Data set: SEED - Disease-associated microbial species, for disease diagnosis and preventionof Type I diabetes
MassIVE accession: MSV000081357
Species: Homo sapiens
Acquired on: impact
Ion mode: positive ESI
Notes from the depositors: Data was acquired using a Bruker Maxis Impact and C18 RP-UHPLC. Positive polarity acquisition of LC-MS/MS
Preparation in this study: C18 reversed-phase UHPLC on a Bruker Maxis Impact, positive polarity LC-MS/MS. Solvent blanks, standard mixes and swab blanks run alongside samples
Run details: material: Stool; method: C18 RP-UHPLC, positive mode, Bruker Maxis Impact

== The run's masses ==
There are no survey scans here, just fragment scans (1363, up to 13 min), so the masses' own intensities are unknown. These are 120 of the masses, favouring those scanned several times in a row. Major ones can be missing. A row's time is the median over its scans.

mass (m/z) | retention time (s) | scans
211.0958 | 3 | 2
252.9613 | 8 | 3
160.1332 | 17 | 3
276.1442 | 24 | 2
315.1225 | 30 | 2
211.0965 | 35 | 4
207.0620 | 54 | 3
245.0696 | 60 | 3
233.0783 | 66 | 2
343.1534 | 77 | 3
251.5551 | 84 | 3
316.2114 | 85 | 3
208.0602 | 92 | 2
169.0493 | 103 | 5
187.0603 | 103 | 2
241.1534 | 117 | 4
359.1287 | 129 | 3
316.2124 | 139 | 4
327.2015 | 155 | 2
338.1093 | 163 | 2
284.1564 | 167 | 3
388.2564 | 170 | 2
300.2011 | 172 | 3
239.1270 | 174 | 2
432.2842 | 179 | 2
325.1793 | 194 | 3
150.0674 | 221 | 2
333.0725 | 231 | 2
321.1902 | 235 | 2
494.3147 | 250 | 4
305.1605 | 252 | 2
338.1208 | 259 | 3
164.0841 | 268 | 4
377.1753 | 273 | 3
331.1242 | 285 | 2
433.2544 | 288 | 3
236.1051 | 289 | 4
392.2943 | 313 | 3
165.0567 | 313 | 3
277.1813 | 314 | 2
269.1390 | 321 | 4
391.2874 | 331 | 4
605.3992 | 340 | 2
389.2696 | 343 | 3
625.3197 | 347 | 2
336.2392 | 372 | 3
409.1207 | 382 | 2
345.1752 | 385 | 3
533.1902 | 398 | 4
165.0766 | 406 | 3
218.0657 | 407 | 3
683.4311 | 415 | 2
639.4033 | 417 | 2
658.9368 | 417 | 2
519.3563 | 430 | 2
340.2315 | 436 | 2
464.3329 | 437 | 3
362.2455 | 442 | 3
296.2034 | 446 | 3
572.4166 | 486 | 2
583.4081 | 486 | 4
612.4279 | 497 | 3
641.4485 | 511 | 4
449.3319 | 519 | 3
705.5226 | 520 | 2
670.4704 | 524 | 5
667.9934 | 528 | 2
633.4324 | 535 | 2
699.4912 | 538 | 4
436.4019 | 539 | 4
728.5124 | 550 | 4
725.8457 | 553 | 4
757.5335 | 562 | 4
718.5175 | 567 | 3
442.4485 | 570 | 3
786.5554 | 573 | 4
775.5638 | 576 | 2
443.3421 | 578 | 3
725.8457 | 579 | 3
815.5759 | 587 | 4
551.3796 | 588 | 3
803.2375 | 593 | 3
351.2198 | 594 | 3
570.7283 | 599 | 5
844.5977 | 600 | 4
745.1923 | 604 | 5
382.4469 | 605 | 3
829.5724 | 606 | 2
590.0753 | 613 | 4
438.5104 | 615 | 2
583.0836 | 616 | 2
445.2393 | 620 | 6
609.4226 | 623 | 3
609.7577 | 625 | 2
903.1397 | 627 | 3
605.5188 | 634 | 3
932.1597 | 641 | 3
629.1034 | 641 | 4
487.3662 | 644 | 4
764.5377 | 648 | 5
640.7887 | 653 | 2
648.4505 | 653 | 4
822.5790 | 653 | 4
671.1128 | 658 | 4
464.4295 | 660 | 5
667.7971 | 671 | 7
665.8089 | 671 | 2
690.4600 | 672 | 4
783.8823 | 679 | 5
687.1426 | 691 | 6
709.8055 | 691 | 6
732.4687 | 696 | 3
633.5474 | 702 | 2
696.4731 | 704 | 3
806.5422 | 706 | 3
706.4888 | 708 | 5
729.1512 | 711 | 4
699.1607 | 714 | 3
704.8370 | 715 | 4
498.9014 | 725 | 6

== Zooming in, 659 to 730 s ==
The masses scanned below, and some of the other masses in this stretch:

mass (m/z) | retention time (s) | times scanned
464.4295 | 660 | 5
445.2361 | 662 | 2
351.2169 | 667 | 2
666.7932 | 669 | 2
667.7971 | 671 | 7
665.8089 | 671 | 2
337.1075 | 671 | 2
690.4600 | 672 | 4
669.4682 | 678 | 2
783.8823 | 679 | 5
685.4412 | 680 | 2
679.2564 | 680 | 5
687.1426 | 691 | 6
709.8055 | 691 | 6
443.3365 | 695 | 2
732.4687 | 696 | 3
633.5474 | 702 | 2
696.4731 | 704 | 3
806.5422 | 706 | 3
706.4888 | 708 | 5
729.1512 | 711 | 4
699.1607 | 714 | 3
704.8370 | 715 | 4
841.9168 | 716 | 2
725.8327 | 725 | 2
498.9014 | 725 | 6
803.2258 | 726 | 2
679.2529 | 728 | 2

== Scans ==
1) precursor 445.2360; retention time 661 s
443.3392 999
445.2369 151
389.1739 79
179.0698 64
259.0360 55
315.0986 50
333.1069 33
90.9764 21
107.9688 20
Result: Best ion formula, uncertain: C20H39NaO7P+. A better scan would help confirm this. Much of the strong signal is not assigned to this ion.

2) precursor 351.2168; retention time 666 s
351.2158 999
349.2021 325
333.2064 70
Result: Best ion formula, uncertain: C18H32NaO5+.

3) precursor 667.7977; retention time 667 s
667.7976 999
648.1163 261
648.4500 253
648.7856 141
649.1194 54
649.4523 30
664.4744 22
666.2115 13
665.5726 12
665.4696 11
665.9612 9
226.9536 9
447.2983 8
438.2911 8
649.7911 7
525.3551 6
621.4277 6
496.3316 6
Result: Reads as inorganic or metal-containing ion. A better scan would help confirm this. Estimated probability 0.65.

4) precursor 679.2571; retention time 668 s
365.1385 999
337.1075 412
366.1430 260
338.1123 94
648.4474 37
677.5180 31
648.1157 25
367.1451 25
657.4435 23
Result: Ranked ion formulas (unconfirmed): C33H43O15+, score 0.37; C40H39O10+, score 0.12.

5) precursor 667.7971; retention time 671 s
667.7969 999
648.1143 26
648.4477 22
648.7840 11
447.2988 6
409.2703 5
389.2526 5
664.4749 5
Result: Reads as inorganic or metal-containing ion. A better scan would help confirm this. Estimated probability 0.53.

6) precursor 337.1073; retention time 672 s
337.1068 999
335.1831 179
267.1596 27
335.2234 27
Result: Best ion formula, uncertain: C20H17O5+.

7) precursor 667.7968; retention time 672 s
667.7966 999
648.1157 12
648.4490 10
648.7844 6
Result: Reads as inorganic or metal-containing ion. A better scan would help confirm this. Estimated probability 0.68.

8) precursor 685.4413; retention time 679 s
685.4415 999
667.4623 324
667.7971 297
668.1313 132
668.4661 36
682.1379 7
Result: Best ion formula, uncertain: C42H63NaO4P+. Another ion of the same compound would help confirm this.

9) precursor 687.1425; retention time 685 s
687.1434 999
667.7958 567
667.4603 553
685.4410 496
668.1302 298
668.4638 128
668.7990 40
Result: Reads as inorganic or metal-containing ion. A better scan would help confirm this. Estimated probability 0.72.

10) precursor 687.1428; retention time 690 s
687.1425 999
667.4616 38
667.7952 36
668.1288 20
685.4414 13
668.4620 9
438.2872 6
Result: Reads as inorganic or metal-containing ion. A better scan would help confirm this. Estimated probability 0.68.

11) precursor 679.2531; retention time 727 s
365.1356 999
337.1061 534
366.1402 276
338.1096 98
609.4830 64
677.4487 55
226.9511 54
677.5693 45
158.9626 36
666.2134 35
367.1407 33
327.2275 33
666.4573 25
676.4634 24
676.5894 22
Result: Ranked ion formulas (unconfirmed): C40H39O10+, score 0.33.

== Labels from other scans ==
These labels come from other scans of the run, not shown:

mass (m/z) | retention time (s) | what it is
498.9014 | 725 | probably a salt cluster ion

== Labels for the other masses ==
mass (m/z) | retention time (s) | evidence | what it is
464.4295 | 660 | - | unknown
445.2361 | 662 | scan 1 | tentatively C20H39NaO7P+ (the spectrum may be mixed)
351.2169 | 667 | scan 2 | tentatively C18H32NaO5+
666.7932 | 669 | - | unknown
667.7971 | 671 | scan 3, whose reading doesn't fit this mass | unknown
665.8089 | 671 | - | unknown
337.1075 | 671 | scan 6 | tentatively C20H17O5+
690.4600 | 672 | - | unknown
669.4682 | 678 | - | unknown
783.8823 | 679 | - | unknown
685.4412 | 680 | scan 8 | tentatively C42H63NaO4P+
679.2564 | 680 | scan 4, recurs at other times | unknown (perhaps background, or a peak's tail)
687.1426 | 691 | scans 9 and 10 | probably an inorganic or metal-containing ion
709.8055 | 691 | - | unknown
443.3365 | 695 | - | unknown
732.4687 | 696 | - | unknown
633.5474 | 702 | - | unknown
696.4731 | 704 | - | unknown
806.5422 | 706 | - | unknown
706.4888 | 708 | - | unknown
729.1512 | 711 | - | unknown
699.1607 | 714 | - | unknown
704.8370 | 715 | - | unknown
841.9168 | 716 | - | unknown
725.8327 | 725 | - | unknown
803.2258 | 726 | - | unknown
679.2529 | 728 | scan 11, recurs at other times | unknown (perhaps background, or a peak's tail)